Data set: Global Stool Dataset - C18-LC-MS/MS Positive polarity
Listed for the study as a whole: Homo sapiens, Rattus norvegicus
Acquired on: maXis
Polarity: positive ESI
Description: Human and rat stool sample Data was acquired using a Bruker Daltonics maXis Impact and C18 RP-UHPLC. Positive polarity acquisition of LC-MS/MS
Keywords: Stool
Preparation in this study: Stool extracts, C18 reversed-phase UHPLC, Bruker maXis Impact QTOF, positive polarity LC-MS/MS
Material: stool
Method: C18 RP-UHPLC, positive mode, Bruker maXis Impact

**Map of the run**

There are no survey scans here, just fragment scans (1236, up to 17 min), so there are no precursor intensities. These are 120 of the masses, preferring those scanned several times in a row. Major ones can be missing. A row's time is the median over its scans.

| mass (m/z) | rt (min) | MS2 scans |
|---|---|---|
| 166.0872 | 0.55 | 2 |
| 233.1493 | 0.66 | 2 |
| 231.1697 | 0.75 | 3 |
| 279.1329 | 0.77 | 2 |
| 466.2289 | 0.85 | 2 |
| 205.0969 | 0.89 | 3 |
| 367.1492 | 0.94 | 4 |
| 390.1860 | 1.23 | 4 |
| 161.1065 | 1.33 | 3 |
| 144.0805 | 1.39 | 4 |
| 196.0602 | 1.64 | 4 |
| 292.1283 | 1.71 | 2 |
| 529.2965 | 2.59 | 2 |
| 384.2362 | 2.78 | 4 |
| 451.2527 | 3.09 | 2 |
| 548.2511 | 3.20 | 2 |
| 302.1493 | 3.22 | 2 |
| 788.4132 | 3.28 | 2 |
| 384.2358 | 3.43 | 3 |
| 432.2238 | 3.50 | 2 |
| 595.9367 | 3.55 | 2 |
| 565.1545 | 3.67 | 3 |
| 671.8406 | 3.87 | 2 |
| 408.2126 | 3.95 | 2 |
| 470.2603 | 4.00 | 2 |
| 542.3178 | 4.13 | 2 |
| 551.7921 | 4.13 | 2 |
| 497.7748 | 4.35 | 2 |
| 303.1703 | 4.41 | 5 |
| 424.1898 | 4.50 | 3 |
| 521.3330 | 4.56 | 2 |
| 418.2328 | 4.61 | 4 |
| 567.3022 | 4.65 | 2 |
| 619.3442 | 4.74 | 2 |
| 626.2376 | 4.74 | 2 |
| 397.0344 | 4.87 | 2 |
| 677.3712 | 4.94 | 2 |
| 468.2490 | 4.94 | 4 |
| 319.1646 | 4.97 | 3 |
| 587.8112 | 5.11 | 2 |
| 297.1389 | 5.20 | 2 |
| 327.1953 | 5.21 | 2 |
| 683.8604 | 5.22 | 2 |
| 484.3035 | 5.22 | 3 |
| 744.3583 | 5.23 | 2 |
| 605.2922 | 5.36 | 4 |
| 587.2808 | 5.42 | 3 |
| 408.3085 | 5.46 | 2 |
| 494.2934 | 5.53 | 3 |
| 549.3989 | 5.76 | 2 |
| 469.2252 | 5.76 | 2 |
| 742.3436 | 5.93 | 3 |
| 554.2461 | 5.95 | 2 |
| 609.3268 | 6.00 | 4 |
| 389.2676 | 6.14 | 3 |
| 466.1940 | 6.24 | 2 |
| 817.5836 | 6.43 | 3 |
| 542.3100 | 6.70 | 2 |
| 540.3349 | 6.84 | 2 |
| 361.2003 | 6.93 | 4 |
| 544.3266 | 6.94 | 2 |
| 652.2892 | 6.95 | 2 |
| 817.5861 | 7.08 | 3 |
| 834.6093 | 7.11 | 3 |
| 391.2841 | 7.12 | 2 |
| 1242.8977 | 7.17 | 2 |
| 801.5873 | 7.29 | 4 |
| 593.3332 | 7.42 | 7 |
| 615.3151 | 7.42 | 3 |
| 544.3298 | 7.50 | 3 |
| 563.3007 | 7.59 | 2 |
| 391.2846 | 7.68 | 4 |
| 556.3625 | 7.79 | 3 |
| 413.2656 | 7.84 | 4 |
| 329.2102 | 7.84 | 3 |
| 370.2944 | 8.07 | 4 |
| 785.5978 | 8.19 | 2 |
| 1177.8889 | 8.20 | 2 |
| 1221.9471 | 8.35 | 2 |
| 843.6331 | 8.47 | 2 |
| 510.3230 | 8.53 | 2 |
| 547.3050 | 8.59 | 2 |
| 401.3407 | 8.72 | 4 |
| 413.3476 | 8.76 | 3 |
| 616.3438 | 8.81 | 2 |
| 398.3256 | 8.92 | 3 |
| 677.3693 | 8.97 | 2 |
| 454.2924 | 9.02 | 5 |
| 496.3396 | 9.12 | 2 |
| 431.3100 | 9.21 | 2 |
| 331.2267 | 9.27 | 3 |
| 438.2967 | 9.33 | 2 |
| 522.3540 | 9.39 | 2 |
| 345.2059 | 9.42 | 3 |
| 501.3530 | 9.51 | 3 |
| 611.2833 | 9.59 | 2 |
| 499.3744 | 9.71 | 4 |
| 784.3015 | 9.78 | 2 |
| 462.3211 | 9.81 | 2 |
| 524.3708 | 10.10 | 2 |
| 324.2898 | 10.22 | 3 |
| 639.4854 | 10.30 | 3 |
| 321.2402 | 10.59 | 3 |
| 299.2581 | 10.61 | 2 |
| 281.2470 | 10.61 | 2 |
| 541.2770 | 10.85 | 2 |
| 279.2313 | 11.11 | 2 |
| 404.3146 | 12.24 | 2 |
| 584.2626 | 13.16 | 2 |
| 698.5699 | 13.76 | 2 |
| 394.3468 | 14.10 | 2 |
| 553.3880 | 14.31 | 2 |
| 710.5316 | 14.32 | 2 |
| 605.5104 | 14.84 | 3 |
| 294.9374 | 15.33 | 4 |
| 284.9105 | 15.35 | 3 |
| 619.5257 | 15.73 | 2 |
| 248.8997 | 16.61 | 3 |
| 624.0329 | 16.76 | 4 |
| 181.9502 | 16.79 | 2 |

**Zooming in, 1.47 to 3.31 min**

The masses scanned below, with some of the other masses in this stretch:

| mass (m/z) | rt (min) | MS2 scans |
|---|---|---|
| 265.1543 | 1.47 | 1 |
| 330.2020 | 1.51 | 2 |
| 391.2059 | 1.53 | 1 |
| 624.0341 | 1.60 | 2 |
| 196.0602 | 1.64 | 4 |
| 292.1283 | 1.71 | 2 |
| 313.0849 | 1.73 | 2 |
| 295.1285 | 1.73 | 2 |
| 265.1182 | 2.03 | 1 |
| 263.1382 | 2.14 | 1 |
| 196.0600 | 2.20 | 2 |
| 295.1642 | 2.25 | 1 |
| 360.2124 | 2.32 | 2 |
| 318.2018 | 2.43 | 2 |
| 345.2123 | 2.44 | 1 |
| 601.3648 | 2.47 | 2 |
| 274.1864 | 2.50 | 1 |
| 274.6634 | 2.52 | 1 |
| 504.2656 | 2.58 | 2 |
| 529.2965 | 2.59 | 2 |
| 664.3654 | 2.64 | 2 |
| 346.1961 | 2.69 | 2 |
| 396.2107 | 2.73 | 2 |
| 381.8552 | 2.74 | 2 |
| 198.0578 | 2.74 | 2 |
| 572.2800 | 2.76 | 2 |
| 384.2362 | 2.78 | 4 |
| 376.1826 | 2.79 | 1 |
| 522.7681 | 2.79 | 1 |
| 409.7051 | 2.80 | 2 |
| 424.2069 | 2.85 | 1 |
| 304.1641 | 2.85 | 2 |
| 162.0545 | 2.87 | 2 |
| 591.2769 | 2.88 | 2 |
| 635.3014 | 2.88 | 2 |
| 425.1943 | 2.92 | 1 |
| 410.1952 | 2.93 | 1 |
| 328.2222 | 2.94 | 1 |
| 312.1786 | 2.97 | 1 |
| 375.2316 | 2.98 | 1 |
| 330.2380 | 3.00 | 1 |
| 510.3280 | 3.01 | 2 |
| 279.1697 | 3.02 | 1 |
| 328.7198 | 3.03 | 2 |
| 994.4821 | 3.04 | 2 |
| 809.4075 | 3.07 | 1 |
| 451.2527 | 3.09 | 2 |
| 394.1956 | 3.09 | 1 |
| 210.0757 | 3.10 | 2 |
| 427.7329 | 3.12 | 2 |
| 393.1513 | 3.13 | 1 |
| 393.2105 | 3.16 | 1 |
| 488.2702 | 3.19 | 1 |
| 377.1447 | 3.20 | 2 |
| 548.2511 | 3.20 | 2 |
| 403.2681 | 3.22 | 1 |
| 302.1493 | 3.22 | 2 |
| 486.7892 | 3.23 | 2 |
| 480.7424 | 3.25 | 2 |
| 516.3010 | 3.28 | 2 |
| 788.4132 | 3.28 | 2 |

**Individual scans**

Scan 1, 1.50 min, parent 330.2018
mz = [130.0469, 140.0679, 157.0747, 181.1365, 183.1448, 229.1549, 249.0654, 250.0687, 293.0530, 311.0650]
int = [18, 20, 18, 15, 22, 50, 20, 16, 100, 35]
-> Unassigned.

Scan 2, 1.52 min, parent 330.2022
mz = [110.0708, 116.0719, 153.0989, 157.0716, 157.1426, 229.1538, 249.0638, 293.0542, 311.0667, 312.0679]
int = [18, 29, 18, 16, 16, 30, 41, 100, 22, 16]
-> Ion formula probably C15H28N3O5+. The call may need more than this one scan. Much of the strong signal is not assigned to this ion.

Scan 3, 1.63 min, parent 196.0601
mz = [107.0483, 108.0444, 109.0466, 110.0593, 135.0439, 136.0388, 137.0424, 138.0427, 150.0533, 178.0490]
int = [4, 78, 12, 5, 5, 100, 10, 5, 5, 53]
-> Likely N-Acetyl Mesalazine, CC(=O)Nc1ccc(O)c(C(=O)O)c1 (C9H9NO4, [M+H]+). (p = 0.84). Likely class: Benzene and substituted derivatives.
Peaks: 178.0490 C9H8NO3+ loss of H2O | 136.0388 C7H6NO2+ loss of C2H4O2 | 135.0439 C8H7O2+ loss of CH3NO2 | 110.0593 C6H8NO+ loss of C3H2O3 | 108.0444 C6H6NO+ loss of C3H4O3 | 107.0483 C7H7O+ loss of C2H3NO3
Chance of each structure for C9H9NO4 [M+H]+: N-Acetyl Mesalazine, CC(=O)Nc1ccc(O)c(C(=O)O)c1, p=0.84 | something else, p=0.16

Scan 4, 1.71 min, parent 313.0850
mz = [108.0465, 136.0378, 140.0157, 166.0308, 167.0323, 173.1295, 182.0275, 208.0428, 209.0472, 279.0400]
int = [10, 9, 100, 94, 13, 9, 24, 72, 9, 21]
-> Likely Acetaminophen mercapturate, CC(=O)Nc1ccc(O)c(SCC(NC(C)=O)C(=O)O)c1 (C13H16N2O5S, [M+H]+). (p = 0.75). Likely class: Carboxylic acids and derivatives.
Peaks: 208.0428 C10H10NO2S+ | 182.0275 C8H8NO2S+ (*Sc1cc(NC(C)=O)ccc1O) | 166.0308 C8H8NOS+ | 140.0157 C6H6NOS+ | 108.0465 C3H10NOS+
Chance of each structure for C13H16N2O5S [M+H]+: Acetaminophen mercapturate, CC(=O)Nc1ccc(O)c(SCC(NC(C)=O)C(=O)O)c1, p=0.75 | something else, p=0.25

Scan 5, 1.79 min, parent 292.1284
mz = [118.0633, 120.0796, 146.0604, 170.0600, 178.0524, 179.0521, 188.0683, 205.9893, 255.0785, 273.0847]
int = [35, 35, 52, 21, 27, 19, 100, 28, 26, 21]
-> Ion formula probably C14H18N3O4+. This scan alone may not settle the call.

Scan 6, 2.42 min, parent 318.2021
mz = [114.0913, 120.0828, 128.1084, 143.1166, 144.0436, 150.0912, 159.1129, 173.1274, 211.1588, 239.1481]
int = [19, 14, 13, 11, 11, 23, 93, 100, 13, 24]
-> Ion C14H28N3O5+, likely [M+H]+ of C14H27N3O5; structure open. (p = 0.70). Likely class: Carboxylic acids and derivatives.
Peaks: 173.1274 C8H17N2O2+ | 159.1129 C7H15N2O2+ | 150.0912 C9H12NO+ | 144.0436 C9H6NO+ | 143.1166 C7H15N2O+ | 114.0913 C6H12NO+
Chance of each structure for C14H27N3O5 [M+H]+: Ser-Leu-Val, CC(C)CC(NC(=O)C(N)CO)C(=O)NC(C(=O)O)C(C)C, p=0.15 | Ser-Val-Leu, CC(C)CC(NC(=O)C(NC(=O)C(N)CO)C(C)C)C(=O)O, p=0.08 | Ser-Val-Ile, CCC(C)C(NC(=O)C(NC(=O)C(N)CO)C(C)C)C(=O)O, p=0.03 | Ser-Ile-Val, CCC(C)C(NC(=O)C(N)CO)C(=O)NC(C(=O)O)C(C)C, p=0.03 | something else, p=0.71

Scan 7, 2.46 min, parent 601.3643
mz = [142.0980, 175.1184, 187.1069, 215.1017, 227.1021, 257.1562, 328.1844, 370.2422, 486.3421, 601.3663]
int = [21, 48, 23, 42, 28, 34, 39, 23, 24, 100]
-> Not annotated.

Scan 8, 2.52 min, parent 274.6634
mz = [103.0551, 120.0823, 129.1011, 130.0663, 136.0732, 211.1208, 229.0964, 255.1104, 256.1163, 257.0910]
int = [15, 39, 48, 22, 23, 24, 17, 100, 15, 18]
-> Unknown.

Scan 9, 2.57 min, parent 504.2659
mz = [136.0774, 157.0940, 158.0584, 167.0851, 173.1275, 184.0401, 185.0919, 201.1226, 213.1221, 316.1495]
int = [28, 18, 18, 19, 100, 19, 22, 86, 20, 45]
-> Ion formula probably C21H38N5O9+. (p = 0.78).
Peaks: 316.1495 C13H22N3O6+ | 213.1221 C10H17N2O3+ | 201.1226 C9H17N2O3+ | 185.0919 C8H13N2O3+ | 173.1275 C8H17N2O2+ | 167.0851 C13H11+ | 158.0584 C8H6N4+•

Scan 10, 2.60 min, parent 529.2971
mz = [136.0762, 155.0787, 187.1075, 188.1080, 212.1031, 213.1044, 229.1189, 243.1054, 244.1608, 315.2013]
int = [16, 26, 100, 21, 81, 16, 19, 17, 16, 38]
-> By mass alone: 136.0762 C8H10NO+. Commonly read as 136.0762 (tyrosine immonium), though other structures fit.

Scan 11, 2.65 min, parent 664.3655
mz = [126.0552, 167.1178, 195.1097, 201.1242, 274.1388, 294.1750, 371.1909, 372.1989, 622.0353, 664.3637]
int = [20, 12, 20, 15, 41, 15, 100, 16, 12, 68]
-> By mass alone: 167.1178 C9H15N2O+, 126.0552 C6H8NO2+.

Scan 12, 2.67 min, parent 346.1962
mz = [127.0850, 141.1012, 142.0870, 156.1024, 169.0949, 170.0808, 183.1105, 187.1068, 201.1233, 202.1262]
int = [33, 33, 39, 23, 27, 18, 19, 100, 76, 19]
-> Ion formula probably C15H28N3O6+. (p = 0.53).
Peaks: 201.1233 C9H17N2O3+ | 187.1068 C8H15N2O3+ | 170.0808 C8H12NO3+ | 156.1024 C8H14NO2+ | 141.1012 C7H13N2O+
Chance of each structure for C15H27N3O6 [M+H]+: Val-Asp-Ile, CCC(C)C(NC(=O)C(CC(=O)O)NC(=O)C(N)C(C)C)C(=O)O, p=0.15 | Asp-Val-Leu, CC(C)CC(NC(=O)C(NC(=O)C(N)CC(=O)O)C(C)C)C(=O)O, p=0.05 | Leu-Asp-Val, CC(C)CC(N)C(=O)NC(CC(=O)O)C(=O)NC(C(=O)O)C(C)C, p=0.04 | Asp-Val-Ile, CCC(C)C(NC(=O)C(NC(=O)C(N)CC(=O)O)C(C)C)C(=O)O, p=0.03 | something else, p=0.73

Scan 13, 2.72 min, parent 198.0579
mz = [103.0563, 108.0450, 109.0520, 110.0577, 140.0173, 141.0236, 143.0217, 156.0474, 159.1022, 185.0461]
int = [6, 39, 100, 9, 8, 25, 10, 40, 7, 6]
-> Ion C9H12NO2S+, likely [M+H]+ of C9H11NO2S; structure open. (p = 0.83).
Peaks: 156.0474 C7H10NOS+ loss of C2H2O | 141.0236 C6H7NOS+• | 109.0520 C6H7NO+• | 108.0450 C6H6NO+ loss of C3H6OS

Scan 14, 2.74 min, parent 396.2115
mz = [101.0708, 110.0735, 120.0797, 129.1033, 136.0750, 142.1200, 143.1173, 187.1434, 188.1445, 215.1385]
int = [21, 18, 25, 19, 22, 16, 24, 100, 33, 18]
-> Ion C19H30N3O6+, likely [M+H]+ of C19H29N3O6; structure open. (p = 0.83). Likely class: Polypeptides. This scan alone may not settle the call.
Peaks: 215.1385 C10H19N2O3+ | 187.1434 C9H19N2O2+ | 143.1173 C7H15N2O+ | 136.0750 C8H10NO+ | 120.0797 C8H10N+ | 101.0708 C4H9N2O+
Chance of each structure for C19H29N3O6 [M+H]+: Thr-Ile-Tyr, CCC(C)C(NC(=O)C(N)C(C)O)C(=O)NC(Cc1ccc(O)cc1)C(=O)O, p=0.06 | Thr-Leu-Tyr, CC(C)CC(NC(=O)C(N)C(C)O)C(=O)NC(Cc1ccc(O)cc1)C(=O)O, p=0.06 | something else, p=0.88

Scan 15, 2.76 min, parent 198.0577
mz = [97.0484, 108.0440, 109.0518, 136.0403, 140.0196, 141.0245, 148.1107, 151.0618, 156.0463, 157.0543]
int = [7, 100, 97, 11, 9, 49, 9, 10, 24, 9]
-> Ion formula probably C9H12NO2S+. (p = 0.83).
Peaks: 156.0463 C7H10NOS+ loss of C2H2O | 151.0618 C8H9NO2+• | 141.0245 C6H7NOS+• | 109.0518 C6H7NO+• | 108.0440 C6H6NO+ loss of C3H6OS

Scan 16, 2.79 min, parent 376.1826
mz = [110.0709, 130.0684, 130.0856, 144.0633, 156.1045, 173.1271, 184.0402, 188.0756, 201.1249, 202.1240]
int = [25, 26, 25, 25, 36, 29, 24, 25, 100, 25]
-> No confident match or formula.

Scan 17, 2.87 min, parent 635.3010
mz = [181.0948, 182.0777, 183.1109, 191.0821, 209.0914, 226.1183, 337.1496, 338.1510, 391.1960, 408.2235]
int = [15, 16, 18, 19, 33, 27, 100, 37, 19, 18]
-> Tentatively CC(C)C(NC(=O)C(CCC(N)=O)NC(=O)C1CCCN1C(=O)C(N)CCC(=O)O)C(=O)NC(Cc1ccc(O)cc1)C(=O)O or a related isomer (C29H42N6O10, [M+H]+). (p = 0.59).
Peaks: 226.1183 C10H16N3O3+ | 209.0914 C10H13N2O3+ | 191.0821 C10H11N2O2+ | 183.1109 C7H13N5O+•

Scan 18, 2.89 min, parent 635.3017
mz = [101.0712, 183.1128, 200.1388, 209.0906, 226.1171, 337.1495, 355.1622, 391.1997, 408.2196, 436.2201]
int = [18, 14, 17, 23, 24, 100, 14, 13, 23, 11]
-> Tentatively CC(C)C(NC(=O)C(CCC(N)=O)NC(=O)C1CCCN1C(=O)C(N)CCC(=O)O)C(=O)NC(Cc1ccc(O)cc1)C(=O)O or a related isomer (C29H42N6O10, [M+H]+). (p = 0.61).
Peaks: 391.1997 C24H27N2O3+ | 226.1171 C10H16N3O3+ | 209.0906 C10H13N2O3+ | 200.1388 C9H18N3O2+ | 183.1128 C9H15N2O2+ | 101.0712 C4H9N2O+

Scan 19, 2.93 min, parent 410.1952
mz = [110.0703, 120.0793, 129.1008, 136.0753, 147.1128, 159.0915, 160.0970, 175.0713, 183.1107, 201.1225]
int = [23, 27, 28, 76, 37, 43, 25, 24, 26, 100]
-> By mass alone: 160.0970 C7H14NO3+, 110.0703 C5H8N3+. Commonly read as 110.0703 (histidine immonium), though other structures fit.

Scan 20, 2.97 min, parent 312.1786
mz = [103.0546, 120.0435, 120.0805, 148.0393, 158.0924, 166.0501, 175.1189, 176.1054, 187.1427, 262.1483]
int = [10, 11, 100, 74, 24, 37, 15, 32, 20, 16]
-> By mass alone: 120.0805 C8H10N+, 103.0546 C8H7+. Commonly read as 120.0805 (phenylalanine immonium), though other structures fit. Candidate ion formulas, none certain: C16H26NO5+ 0.14.

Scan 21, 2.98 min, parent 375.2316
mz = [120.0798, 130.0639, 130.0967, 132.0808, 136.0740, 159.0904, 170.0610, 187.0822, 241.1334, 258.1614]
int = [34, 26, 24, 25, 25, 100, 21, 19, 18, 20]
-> By mass alone: 159.0904 C10H11N2+, 132.0808 C9H10N+, 130.0967 C5H12N3O+, 130.0639 C9H8N+, 120.0798 C8H10N+. Commonly read as 159.0904 (tryptophan immonium), 130.0639 (indole methylene), 120.0798 (phenylalanine immonium), though other structures fit.

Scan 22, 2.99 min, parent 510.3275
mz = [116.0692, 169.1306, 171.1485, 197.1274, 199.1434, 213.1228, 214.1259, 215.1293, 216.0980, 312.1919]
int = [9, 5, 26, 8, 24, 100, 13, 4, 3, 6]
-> Likely CC(C)C(N)C(=O)NC(C(=O)NC(C(=O)N1CCCC1C(=O)N1CCCC1C(=O)O)C(C)C)C(C)C or a close isomer (C25H43N5O6, [M+H]+). (p = 0.76). Likely class: Polypeptides.
Peaks: 312.1919 C15H26N3O4+ | 213.1228 C10H17N2O3+ | 199.1434 C10H19N2O2+ | 197.1274 C10H17N2O2+ | 171.1485 C9H19N2O+

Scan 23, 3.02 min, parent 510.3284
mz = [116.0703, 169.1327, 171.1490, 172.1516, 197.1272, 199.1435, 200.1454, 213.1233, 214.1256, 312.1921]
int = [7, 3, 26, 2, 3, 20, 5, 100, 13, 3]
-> Likely CC(C)C(N)C(=O)NC(C(=O)NC(C(=O)N1CCCC1C(=O)N1CCCC1C(=O)O)C(C)C)C(C)C or a close isomer (C25H43N5O6, [M+H]+). (p = 0.78). Likely class: Polypeptides.
Peaks: 213.1233 C10H17N2O3+ | 199.1435 C10H19N2O2+ | 171.1490 C9H19N2O+ | 116.0703 C5H10NO2+

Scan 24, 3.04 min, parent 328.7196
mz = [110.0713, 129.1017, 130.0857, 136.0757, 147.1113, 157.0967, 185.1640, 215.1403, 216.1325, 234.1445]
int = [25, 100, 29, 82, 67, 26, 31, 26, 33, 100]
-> No annotation.

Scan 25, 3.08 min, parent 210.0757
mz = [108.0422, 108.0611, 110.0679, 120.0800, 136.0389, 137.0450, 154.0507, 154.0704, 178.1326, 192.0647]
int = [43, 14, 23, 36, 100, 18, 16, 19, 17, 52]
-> Ion C10H12NO4+, likely [M+H]+ of C10H11NO4; structure open.

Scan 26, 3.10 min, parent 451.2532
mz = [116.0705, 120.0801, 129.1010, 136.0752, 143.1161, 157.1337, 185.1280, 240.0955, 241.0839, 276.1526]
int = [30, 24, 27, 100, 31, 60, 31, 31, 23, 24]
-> By mass alone: 157.1337 C8H17N2O+, 120.0801 C8H10N+, 116.0705 C5H10NO2+. Commonly read as 120.0801 (phenylalanine immonium), though other structures fit.

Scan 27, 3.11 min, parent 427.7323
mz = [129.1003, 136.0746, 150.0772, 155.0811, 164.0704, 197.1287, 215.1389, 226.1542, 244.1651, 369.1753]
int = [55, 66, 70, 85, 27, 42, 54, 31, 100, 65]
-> Unknown.

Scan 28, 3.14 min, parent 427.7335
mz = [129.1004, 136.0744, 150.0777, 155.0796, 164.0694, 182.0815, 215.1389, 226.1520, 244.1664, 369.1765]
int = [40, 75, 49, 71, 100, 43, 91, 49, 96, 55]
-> Unassigned.

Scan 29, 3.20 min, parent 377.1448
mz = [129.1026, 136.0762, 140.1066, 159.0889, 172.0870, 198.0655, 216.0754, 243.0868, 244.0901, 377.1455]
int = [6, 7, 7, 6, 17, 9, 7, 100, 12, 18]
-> [M+H]+ of C17H20N4O6; best candidate, uncertain: Riboflavin, Cc1cc2nc3c(=O)[nH]c(=O)nc-3n(CC(O)C(O)C(O)CO)c2cc1C. (p = 0.54). Likely class: Pteridines and derivatives. This scan alone may not settle the call.
Peaks: 377.1455 C17H21N4O6+ precursor | 216.0754 C11H10N3O2+ | 198.0655 C11H8N3O+ | 172.0870 C10H10N3+ | 140.1066 C8H14NO+ | 136.0762 C8H10NO+ | 129.1026 C6H13N2O+
Chance of each structure for C17H20N4O6 [M+H]+: Riboflavin, Cc1cc2nc3c(=O)[nH]c(=O)nc-3n(CC(O)C(O)C(O)CO)c2cc1C, p=0.54 | Cc1ccc2c(nc3c(=O)[nH]c(=O)nc-3n2CC(O)C(O)C(O)CO)c1C, p=0.06 | something else, p=0.40

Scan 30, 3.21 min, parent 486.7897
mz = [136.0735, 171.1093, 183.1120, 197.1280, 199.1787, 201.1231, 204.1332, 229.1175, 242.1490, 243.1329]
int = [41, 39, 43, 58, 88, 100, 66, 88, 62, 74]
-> Unassigned.

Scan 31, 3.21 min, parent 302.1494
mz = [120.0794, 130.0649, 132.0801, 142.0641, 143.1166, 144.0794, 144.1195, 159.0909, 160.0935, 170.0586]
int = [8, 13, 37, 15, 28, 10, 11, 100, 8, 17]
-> Likely trp-pro, NC(Cc1c[nH]c2ccccc12)C(=O)N1CCCC1C(=O)O or a close isomer (C16H19N3O3, [M+H]+). (p = 0.79). Likely class: Carboxylic acids and derivatives.
Peaks: 170.0586 C11H8NO+ | 159.0909 C10H11N2+ | 144.0794 C10H10N+ | 143.1166 C7H15N2O+ | 142.0641 C10H8N+ | 132.0801 C9H10N+ | 130.0649 C9H8N+ | 120.0794 C8H10N+

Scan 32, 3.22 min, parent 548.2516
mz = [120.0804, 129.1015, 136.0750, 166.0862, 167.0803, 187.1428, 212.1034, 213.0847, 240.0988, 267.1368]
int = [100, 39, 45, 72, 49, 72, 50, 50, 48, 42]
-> By mass alone: 120.0804 C8H10N+. Commonly read as 120.0804 (phenylalanine immonium), though other structures fit.

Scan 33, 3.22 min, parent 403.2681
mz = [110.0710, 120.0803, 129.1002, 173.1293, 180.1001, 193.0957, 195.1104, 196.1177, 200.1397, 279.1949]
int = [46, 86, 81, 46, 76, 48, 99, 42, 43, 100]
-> By mass alone: 120.0803 C8H10N+. Commonly read as 120.0803 (phenylalanine immonium), though other structures fit.

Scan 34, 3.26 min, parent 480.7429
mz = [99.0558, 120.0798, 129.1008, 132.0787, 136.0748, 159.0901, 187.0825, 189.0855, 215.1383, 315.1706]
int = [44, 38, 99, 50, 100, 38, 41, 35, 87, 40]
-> By mass alone: 120.0798 C8H10N+, 99.0558 C4H7N2O+. Commonly read as 120.0798 (phenylalanine immonium), though other structures fit.

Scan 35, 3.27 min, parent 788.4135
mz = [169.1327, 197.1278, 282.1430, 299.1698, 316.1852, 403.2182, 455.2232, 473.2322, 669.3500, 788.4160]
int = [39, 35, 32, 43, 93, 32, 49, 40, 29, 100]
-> Ion formula probably C33H58N9O13+. (p = 0.68).
Peaks: 788.4160 C33H58N9O13+ precursor | 669.3500 C26H51N7O13+• | 197.1278 C10H17N2O2+ | 169.1327 C9H17N2O+

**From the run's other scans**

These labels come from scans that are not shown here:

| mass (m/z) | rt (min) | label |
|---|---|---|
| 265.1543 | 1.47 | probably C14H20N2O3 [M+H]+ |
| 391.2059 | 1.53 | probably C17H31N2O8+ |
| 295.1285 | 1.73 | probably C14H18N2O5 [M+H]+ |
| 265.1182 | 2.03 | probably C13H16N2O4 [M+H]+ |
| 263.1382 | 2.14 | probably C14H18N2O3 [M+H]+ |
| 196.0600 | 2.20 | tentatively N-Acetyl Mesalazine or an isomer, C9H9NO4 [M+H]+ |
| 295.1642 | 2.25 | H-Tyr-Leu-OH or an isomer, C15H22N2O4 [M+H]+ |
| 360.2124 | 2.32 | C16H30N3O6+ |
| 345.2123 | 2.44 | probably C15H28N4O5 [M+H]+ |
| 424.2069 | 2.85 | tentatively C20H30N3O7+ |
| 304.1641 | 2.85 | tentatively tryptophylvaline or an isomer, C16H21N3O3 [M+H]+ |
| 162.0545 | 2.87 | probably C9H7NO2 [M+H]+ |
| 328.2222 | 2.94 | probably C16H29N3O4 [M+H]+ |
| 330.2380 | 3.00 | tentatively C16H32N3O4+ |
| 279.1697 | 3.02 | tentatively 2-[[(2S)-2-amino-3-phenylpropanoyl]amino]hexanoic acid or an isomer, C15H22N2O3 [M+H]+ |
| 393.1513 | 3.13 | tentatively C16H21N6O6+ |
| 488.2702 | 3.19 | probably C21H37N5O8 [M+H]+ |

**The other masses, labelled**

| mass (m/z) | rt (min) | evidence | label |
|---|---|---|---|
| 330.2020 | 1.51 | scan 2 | tentatively C15H28N3O5+ (the spectrum may be mixed) |
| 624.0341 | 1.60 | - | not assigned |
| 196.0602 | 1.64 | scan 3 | likely N-Acetyl Mesalazine, C9H9NO4 [M+H]+ |
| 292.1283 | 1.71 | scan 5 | tentatively C14H18N3O4+ |
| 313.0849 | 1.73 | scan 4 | likely Acetaminophen mercapturate, C13H16N2O5S [M+H]+ |
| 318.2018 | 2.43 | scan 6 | probably C14H27N3O5 [M+H]+ |
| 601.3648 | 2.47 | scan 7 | not assigned |
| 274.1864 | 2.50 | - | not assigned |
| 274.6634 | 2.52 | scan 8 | not assigned |
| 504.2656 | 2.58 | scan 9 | tentatively C21H38N5O9+ |
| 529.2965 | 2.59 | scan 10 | not assigned |
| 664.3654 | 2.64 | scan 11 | not assigned |
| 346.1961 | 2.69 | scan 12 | tentatively C15H28N3O6+ |
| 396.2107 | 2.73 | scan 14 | probably C19H29N3O6 [M+H]+ |
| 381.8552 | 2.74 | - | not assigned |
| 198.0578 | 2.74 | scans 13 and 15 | probably C9H11NO2S [M+H]+ |
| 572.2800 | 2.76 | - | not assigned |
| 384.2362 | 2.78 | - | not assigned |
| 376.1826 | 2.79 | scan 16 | not assigned |
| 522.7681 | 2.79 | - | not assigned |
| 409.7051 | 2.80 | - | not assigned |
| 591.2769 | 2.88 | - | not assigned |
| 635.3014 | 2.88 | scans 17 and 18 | tentatively CC(C)C(NC(=O)C(CCC(N)=O)NC(=O)C1CCCN1C(=O)C(N)CCC(=O)O)C(=O)NC(Cc1ccc(O)cc1)C(=O)O or an isomer, C29H42N6O10 [M+H]+ |
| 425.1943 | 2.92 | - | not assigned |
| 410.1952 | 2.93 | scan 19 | not assigned |
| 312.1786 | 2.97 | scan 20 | not assigned |
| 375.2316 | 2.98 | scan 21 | not assigned |
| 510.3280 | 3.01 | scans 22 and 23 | likely CC(C)C(N)C(=O)NC(C(=O)NC(C(=O)N1CCCC1C(=O)N1CCCC1C(=O)O)C(C)C)C(C)C or an isomer, C25H43N5O6 [M+H]+ |
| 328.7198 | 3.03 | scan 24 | not assigned |
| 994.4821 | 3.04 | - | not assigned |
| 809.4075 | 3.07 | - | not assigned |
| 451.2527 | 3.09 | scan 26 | not assigned |
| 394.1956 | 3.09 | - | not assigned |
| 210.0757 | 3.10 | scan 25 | probably C10H11NO4 [M+H]+ |
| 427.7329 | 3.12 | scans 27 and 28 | not assigned |
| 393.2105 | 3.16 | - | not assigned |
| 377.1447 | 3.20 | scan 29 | tentatively Riboflavin, C17H20N4O6 [M+H]+ |
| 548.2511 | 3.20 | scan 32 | not assigned |
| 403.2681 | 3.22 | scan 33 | not assigned |
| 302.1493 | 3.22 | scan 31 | likely trp-pro or an isomer, C16H19N3O3 [M+H]+ |
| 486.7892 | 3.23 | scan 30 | not assigned |
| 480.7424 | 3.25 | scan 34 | not assigned |
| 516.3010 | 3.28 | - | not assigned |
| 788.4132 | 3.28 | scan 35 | tentatively C33H58N9O13+ |